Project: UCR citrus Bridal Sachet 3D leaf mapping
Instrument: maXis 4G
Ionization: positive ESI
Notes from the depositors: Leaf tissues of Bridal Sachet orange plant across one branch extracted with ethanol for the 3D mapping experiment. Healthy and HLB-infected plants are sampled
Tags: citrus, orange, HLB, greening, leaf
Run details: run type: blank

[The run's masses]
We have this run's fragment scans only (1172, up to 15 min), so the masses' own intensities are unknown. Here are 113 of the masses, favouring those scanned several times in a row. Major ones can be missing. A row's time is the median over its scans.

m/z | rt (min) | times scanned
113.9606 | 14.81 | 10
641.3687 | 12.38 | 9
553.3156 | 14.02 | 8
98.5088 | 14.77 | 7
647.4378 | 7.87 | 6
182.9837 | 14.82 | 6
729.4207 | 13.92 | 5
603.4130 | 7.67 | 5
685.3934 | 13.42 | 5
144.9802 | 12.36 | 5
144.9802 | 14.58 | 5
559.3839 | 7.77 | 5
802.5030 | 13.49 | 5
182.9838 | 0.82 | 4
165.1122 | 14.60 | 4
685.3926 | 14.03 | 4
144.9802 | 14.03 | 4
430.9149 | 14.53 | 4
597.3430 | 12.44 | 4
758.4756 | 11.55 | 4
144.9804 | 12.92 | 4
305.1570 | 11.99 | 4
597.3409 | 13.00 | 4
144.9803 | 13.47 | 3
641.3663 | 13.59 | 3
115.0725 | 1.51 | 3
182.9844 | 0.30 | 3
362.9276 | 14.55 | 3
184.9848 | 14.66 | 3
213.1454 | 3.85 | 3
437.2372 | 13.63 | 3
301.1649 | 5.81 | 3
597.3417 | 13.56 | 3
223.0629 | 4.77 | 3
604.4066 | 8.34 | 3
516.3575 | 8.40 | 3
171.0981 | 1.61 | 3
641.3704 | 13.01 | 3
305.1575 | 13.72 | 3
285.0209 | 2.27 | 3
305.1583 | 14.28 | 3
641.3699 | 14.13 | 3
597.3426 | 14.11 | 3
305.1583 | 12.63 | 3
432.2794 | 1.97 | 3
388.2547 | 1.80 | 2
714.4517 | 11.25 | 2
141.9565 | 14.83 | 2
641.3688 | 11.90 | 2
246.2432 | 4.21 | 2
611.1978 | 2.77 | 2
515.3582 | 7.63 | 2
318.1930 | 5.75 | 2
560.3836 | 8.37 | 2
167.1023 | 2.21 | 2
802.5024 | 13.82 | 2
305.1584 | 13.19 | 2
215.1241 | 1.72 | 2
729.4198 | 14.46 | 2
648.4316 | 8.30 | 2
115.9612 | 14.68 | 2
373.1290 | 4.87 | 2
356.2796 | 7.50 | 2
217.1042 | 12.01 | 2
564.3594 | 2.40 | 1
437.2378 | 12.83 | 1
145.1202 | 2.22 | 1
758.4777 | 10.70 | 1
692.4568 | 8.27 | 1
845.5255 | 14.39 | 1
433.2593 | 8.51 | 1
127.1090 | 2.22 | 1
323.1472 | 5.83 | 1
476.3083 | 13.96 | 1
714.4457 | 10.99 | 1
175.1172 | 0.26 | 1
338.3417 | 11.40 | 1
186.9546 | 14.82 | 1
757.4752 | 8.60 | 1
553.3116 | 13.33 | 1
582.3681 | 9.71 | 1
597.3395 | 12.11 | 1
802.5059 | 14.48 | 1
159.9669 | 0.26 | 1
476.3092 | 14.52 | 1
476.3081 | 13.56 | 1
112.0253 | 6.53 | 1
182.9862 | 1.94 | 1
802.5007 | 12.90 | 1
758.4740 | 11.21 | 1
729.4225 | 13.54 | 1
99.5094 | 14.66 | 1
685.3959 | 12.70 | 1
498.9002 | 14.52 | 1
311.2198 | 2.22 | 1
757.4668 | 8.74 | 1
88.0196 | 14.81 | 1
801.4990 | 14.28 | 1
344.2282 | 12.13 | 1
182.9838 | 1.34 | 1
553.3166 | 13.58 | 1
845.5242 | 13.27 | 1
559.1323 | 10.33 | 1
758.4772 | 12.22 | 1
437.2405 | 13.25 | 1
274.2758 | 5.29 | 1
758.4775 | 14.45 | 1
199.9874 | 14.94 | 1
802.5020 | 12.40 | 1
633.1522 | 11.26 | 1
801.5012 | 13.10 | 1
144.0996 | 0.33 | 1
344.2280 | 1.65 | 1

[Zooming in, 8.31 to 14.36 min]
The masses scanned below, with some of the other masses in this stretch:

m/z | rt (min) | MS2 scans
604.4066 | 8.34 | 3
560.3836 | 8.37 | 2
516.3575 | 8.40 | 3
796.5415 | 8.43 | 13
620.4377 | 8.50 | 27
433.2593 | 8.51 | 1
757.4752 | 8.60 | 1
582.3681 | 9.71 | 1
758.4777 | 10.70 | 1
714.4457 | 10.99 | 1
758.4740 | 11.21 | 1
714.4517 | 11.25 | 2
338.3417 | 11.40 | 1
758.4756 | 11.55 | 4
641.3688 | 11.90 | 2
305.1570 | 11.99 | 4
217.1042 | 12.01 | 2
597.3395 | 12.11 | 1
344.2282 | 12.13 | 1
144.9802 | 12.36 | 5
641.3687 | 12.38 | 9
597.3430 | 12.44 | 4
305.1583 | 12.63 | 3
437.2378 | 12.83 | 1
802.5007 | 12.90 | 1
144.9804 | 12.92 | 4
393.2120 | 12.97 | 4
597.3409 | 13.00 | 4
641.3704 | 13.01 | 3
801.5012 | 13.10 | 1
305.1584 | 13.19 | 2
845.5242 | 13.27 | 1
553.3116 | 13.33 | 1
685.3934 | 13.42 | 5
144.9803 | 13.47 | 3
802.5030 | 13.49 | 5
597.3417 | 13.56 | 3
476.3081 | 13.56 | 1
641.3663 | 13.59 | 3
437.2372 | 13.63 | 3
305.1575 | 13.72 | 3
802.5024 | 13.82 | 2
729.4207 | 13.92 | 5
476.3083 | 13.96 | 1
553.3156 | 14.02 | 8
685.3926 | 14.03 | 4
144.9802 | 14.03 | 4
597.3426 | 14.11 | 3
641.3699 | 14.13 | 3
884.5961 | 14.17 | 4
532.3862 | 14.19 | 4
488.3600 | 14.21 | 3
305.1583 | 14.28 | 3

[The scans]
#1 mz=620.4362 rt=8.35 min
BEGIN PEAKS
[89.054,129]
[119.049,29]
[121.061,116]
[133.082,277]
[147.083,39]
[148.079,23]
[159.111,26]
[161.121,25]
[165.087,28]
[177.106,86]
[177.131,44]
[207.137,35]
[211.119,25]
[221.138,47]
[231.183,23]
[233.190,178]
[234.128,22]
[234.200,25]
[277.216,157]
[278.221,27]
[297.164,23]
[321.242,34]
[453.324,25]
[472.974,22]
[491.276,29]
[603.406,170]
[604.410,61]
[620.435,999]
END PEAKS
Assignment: Likely formula C32H58O10 ([M+NH4]+, ion C32H62NO10+).

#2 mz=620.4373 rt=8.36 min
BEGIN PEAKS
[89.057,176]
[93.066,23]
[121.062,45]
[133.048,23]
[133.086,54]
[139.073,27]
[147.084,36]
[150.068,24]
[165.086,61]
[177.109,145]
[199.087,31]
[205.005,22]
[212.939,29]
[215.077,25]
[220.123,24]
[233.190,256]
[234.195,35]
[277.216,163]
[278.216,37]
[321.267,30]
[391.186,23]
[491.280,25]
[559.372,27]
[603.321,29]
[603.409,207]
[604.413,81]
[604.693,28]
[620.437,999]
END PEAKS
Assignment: Likely formula C32H58O10 ([M+NH4]+, ion C32H62NO10+). Likely class: Phenol ethers.
Assigned peaks:
- 620.437 C32H62NO10+ precursor
- 603.409 C32H59O10+ (NH3 lost)
- 491.280 C24H43O10+
- 133.048 C5H9O4+
Ranked candidates for C32H58O10 [M+NH4]+:
- CCCCCCCCc1ccc(OCCOCCOCCOCCOCCOCCOCCOCCOCCO)cc1, p=49%
- CC(C)CCCCCc1ccc(OCCOCCOCCOCCOCCOCCOCCOCCOCCO)cc1, p=4%
- not listed, p=47%

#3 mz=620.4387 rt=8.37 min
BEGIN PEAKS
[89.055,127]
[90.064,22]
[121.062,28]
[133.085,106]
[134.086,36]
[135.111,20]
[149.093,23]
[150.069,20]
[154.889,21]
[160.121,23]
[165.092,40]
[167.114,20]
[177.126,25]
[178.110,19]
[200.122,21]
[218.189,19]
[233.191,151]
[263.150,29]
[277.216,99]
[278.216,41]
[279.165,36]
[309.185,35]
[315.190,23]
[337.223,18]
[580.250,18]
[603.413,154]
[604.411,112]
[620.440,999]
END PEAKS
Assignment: Ion formula probably C32H62NO10+.
Assigned peaks:
- 620.440 C32H62NO10+ precursor
- 603.413 C32H59O10+ (NH3 lost)
- 309.185 C21H25O2+
- 218.189 C15H24N+
- 177.126 C12H17O+

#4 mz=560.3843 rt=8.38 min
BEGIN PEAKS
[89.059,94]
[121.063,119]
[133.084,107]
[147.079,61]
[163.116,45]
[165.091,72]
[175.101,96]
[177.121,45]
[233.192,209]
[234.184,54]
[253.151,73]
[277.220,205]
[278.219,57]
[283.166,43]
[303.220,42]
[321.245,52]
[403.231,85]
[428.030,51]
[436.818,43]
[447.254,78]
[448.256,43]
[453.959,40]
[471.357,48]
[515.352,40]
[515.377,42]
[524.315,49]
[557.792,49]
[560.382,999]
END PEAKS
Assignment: Ion formula probably C29H54NO9+. The call may need more than this one scan.

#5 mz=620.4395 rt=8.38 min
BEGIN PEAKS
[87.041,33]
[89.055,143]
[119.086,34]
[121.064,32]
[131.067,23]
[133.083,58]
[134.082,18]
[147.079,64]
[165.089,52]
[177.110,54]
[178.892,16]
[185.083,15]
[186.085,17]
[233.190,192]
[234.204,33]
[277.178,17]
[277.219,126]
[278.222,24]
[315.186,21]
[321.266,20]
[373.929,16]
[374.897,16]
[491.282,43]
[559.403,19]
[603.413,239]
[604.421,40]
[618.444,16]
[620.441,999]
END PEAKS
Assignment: Tentatively Igepal CA, CC(C)(C)CC(C)(C)c1ccc(OCCOCCOCCOCCOCCOCCOCCOCCOCCO)cc1 (C32H58O10, [M+NH4]+). Likely class: Benzene and substituted derivatives.
Assigned peaks:
- 620.441 C32H62NO10+ precursor
- 603.413 C32H59O10+ (NH3 lost)
- 491.282 C24H43O10+
- 277.178 C17H25O3+
- 234.204 C12H28NO3+
- 119.086 C9H11+
Ranked candidates for C32H58O10 [M+NH4]+:
- Igepal CA, CC(C)(C)CC(C)(C)c1ccc(OCCOCCOCCOCCOCCOCCOCCOCCOCCO)cc1, p=55%
- CCCCCCCCc1ccc(OCCOCCOCCOCCOCCOCCOCCOCCOCCO)cc1, p=13%
- not listed, p=32%

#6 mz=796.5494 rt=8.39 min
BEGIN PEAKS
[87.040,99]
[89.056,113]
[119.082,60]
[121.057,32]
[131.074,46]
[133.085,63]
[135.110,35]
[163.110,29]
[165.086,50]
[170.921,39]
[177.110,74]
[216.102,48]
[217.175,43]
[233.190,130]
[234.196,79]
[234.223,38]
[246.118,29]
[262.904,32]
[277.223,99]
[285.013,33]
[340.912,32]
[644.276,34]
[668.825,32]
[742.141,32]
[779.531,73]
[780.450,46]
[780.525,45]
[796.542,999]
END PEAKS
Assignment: Ion formula probably C40H78NO14+. This scan alone may not settle the call.

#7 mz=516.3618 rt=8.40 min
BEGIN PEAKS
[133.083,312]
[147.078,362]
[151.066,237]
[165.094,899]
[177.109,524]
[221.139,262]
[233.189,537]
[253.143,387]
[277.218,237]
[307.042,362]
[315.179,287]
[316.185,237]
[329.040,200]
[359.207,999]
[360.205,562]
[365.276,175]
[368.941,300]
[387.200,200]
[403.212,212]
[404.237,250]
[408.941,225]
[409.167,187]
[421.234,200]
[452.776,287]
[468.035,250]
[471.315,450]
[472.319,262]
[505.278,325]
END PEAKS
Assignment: Ion formula probably C28H51O8+. What was isolated is the M+1 isotope of that ion.

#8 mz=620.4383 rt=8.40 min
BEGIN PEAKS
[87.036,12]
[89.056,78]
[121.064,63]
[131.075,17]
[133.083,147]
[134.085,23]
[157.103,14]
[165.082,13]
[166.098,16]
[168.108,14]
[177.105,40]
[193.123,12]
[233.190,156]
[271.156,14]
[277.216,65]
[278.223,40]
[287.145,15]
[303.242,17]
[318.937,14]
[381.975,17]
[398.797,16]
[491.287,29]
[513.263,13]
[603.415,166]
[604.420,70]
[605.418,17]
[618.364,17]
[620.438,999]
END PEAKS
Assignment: Ion formula probably C32H62NO10+.

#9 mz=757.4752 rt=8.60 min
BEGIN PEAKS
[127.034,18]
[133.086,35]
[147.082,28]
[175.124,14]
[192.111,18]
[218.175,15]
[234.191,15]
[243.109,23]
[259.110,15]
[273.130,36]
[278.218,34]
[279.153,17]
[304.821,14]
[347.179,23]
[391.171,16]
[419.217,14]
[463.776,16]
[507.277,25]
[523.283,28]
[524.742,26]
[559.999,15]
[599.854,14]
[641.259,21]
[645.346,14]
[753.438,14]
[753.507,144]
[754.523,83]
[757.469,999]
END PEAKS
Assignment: Ion formula probably C38H70NaO13+. Another ion of the same compound would help confirm this.

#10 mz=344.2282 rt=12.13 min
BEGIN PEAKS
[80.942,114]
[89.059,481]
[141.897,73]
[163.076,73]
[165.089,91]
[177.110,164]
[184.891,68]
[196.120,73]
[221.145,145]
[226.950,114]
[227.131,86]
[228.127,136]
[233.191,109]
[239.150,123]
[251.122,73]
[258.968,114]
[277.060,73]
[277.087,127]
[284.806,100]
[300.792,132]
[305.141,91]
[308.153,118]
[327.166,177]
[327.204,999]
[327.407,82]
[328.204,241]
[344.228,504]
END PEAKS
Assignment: Composition C14H34NO8+; not identified further. This scan alone may not settle the call.

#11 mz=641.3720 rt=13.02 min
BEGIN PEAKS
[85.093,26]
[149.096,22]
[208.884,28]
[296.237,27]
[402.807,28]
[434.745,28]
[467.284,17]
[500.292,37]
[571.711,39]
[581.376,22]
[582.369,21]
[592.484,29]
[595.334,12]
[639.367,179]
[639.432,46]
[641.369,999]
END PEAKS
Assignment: Ion formula probably C32H58KO10+. Another ion of the same compound would help confirm this.

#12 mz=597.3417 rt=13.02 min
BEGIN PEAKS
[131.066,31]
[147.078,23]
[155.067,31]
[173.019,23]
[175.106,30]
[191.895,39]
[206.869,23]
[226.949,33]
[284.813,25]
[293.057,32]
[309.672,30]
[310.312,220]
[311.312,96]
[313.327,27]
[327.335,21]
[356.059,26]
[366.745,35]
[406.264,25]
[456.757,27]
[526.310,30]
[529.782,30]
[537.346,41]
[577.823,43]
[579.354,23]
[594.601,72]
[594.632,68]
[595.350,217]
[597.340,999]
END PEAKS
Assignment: Composition C30H54KO9+; not identified further. Another ion of the same compound would help confirm this.

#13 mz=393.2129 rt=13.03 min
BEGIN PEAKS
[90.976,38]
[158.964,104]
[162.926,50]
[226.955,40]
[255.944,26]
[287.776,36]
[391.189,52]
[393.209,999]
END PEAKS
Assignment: Composition C16H34NaO9+; not identified further. Another ion of the same compound would help confirm this.

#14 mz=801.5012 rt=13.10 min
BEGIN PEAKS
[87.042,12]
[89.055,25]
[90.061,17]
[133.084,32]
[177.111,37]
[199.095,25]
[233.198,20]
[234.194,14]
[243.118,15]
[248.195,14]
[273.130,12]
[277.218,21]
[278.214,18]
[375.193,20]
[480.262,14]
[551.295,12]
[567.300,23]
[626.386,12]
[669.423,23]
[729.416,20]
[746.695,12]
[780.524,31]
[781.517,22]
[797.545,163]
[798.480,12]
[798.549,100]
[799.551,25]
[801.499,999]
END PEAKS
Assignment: Ion formula probably C40H74NaO14+. Another ion of the same compound would help confirm this.

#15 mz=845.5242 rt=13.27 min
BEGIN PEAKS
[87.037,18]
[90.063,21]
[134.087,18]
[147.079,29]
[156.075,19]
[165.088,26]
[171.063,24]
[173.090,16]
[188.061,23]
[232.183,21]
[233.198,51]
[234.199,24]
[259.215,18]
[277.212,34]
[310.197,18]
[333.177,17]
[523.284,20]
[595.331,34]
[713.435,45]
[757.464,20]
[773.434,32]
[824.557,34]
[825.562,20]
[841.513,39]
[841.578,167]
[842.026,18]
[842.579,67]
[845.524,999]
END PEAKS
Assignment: Ion formula probably C42H78NaO15+. Another ion of the same compound would help confirm this.

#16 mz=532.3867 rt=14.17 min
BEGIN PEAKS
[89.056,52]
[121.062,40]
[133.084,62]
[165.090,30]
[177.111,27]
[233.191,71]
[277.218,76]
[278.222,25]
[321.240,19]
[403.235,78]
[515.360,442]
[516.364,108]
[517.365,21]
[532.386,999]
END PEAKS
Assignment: Likely CC(C)(C)CC(C)(C)c1ccc(OCCOCCOCCOCCOCCOCCOCCO)cc1 (C28H50O8, [M+NH4]+). Likely class: Benzene and substituted derivatives.
Assigned peaks:
- 532.386 C28H54NO8+ precursor
- 515.360 C28H51O8+ (NH3 lost)
- 403.235 C20H35O8+ from *c1ccc(OCCOCCOCCOCCOCCOCCOCCO)cc1
Ranked candidates for C28H50O8 [M+NH4]+:
- CC(C)(C)CC(C)(C)c1ccc(OCCOCCOCCOCCOCCOCCOCCO)cc1, p=76%
- CCCCCC(C)(C)c1ccc(OCCOCCOCCOCCOCCOCCOCCO)cc1, p=4%
- not listed, p=20%

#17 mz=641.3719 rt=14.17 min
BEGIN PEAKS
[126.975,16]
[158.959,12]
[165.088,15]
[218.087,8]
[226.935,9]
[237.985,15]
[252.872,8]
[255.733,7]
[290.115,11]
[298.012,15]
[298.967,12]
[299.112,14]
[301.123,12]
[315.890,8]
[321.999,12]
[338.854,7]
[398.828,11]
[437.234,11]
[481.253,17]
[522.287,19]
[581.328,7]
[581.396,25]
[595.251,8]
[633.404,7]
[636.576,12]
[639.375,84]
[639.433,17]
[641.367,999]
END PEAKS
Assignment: Ion formula probably C32H58KO10+. Another ion of the same compound would help confirm this.

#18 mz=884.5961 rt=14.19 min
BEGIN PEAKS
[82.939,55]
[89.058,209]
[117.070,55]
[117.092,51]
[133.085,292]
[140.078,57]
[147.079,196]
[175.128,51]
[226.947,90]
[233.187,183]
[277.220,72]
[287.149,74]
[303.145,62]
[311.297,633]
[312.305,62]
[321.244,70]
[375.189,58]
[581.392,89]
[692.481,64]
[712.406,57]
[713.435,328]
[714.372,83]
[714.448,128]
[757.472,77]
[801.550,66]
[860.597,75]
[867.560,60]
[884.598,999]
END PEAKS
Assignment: Small ions: 117.070 C9H9+, 89.058 C4H9O2+. Often a marker: 89.058 (polyethylene glycol unit); isomers are possible. No confident formula. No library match.

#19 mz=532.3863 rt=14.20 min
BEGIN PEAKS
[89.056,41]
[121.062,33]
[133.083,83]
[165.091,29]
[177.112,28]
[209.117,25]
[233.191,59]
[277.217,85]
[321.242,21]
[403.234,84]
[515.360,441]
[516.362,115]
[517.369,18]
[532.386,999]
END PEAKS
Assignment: Likely CC(C)(C)CC(C)(C)c1ccc(OCCOCCOCCOCCOCCOCCOCCO)cc1 (C28H50O8, [M+NH4]+). Likely class: Benzene and substituted derivatives.
Assigned peaks:
- 532.386 C28H54NO8+ precursor
- 515.360 C28H51O8+ (NH3 lost)
- 403.234 C20H35O8+ from *c1ccc(OCCOCCOCCOCCOCCOCCOCCO)cc1
- 209.117 C12H17O3+
Ranked candidates for C28H50O8 [M+NH4]+:
- CC(C)(C)CC(C)(C)c1ccc(OCCOCCOCCOCCOCCOCCOCCO)cc1, p=76%
- CCCCCC(C)(C)c1ccc(OCCOCCOCCOCCOCCOCCOCCO)cc1, p=4%
- not listed, p=20%

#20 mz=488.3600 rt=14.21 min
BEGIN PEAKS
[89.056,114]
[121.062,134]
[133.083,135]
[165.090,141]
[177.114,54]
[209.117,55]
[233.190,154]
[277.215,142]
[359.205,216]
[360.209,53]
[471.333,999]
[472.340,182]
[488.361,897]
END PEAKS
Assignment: Likely CC(C)(C)CC(C)(C)c1ccc(OCCOCCOCCOCCOCCOCCO)cc1 (C26H46O7, [M+NH4]+). Likely class: Benzene and substituted derivatives.
Assigned peaks:
- 488.361 C26H50NO7+ precursor
- 471.333 C26H47O7+ (NH3 lost)
- 359.205 C18H31O7+ from *c1ccc(OCCOCCOCCOCCOCCOCCO)cc1
- 209.117 C12H17O3+
Ranked candidates for C26H46O7 [M+NH4]+:
- CC(C)(C)CC(C)(C)c1ccc(OCCOCCOCCOCCOCCOCCO)cc1, p=77%
- not listed, p=23%

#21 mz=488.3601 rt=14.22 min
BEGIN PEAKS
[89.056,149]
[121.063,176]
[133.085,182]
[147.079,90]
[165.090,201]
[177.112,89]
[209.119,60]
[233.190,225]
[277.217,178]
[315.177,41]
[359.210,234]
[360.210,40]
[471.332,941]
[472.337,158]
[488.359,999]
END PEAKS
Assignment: Likely CC(C)(C)CC(C)(C)c1ccc(OCCOCCOCCOCCOCCOCCO)cc1 (C26H46O7, [M+NH4]+). Likely class: Benzene and substituted derivatives.
Assigned peaks:
- 488.359 C26H50NO7+ precursor
- 471.332 C26H47O7+ (NH3 lost)
- 315.177 C16H27O6+
Ranked candidates for C26H46O7 [M+NH4]+:
- CC(C)(C)CC(C)(C)c1ccc(OCCOCCOCCOCCOCCOCCO)cc1, p=76%
- not listed, p=24%

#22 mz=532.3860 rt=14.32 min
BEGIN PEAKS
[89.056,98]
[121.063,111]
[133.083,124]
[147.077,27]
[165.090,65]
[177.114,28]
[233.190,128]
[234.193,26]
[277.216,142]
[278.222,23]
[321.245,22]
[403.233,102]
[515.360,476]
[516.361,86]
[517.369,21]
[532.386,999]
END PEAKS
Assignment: Likely CC(C)(C)CC(C)(C)c1ccc(OCCOCCOCCOCCOCCOCCOCCO)cc1 (C28H50O8, [M+NH4]+). Likely class: Benzene and substituted derivatives.
Assigned peaks:
- 532.386 C28H54NO8+ precursor
- 515.360 C28H51O8+ (NH3 lost)
- 403.233 C20H35O8+ from *c1ccc(OCCOCCOCCOCCOCCOCCOCCO)cc1
Ranked candidates for C28H50O8 [M+NH4]+:
- CC(C)(C)CC(C)(C)c1ccc(OCCOCCOCCOCCOCCOCCOCCO)cc1, p=76%
- CCCCCC(C)(C)c1ccc(OCCOCCOCCOCCOCCOCCOCCO)cc1, p=4%
- not listed, p=20%

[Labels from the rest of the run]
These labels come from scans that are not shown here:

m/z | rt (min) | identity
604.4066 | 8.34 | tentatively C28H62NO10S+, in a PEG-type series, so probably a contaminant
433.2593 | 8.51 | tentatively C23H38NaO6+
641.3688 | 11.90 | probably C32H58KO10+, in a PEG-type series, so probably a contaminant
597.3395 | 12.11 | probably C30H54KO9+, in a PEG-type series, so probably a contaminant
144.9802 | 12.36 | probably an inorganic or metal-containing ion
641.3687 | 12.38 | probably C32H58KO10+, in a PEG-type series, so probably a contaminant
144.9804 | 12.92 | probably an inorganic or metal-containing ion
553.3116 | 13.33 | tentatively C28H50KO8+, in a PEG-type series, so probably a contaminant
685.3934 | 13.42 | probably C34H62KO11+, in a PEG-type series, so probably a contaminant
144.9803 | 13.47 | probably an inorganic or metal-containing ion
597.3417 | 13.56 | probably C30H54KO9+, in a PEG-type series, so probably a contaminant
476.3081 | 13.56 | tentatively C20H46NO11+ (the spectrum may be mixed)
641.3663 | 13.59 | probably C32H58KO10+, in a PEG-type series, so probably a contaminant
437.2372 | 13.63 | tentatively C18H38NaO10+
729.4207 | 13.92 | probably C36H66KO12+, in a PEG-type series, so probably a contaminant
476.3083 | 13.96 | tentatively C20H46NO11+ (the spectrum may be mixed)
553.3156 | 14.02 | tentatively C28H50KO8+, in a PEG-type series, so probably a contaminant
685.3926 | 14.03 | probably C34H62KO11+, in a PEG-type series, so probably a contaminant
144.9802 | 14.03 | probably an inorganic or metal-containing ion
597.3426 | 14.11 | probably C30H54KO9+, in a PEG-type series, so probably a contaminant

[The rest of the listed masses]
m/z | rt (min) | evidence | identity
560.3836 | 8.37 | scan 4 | tentatively C29H54NO9+, in a PEG-type series, so probably a contaminant
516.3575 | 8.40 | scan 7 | perhaps an isotope peak of C28H51O8+, in a PEG-type series, so probably a contaminant
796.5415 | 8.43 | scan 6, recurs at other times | tentatively C40H78NO14+ (perhaps background, or a peak's tail)
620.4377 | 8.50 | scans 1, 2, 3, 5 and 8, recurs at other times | tentatively Igepal CA, C32H58O10 [M+NH4]+, usually a lab contaminant (perhaps background, or a peak's tail)
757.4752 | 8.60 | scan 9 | tentatively C38H70NaO13+
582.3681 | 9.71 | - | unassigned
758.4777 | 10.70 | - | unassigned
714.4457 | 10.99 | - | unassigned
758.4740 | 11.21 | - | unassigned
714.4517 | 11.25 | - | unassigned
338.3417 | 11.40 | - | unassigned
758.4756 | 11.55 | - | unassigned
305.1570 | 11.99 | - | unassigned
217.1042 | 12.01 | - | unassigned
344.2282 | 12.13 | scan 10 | probably C14H34NO8+
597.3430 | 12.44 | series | likely a PEG-type polymer or detergent, in a series with steps of C2H4O
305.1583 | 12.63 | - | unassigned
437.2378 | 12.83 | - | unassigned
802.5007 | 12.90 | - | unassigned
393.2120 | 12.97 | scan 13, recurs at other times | probably C16H34NaO9+ (perhaps background, or a peak's tail)
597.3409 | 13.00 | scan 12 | probably C30H54KO9+, in a PEG-type series, so probably a contaminant
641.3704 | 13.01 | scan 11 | tentatively C32H58KO10+, in a PEG-type series, so probably a contaminant
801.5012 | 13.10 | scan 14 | tentatively C40H74NaO14+
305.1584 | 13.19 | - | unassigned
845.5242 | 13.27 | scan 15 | tentatively C42H78NaO15+
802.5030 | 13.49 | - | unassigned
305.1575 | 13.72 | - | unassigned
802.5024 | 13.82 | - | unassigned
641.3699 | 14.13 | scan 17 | tentatively C32H58KO10+, in a PEG-type series, so probably a contaminant
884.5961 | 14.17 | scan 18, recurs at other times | unassigned (perhaps background, or a peak's tail)
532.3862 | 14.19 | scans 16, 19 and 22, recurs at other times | likely CC(C)(C)CC(C)(C)c1ccc(OCCOCCOCCOCCOCCOCCOCCO)cc1, C28H50O8 [M+NH4]+, usually a lab contaminant (perhaps background, or a peak's tail)
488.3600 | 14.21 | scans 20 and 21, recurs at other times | likely CC(C)(C)CC(C)(C)c1ccc(OCCOCCOCCOCCOCCOCCO)cc1, C26H46O7 [M+NH4]+, usually a lab contaminant (perhaps background, or a peak's tail)
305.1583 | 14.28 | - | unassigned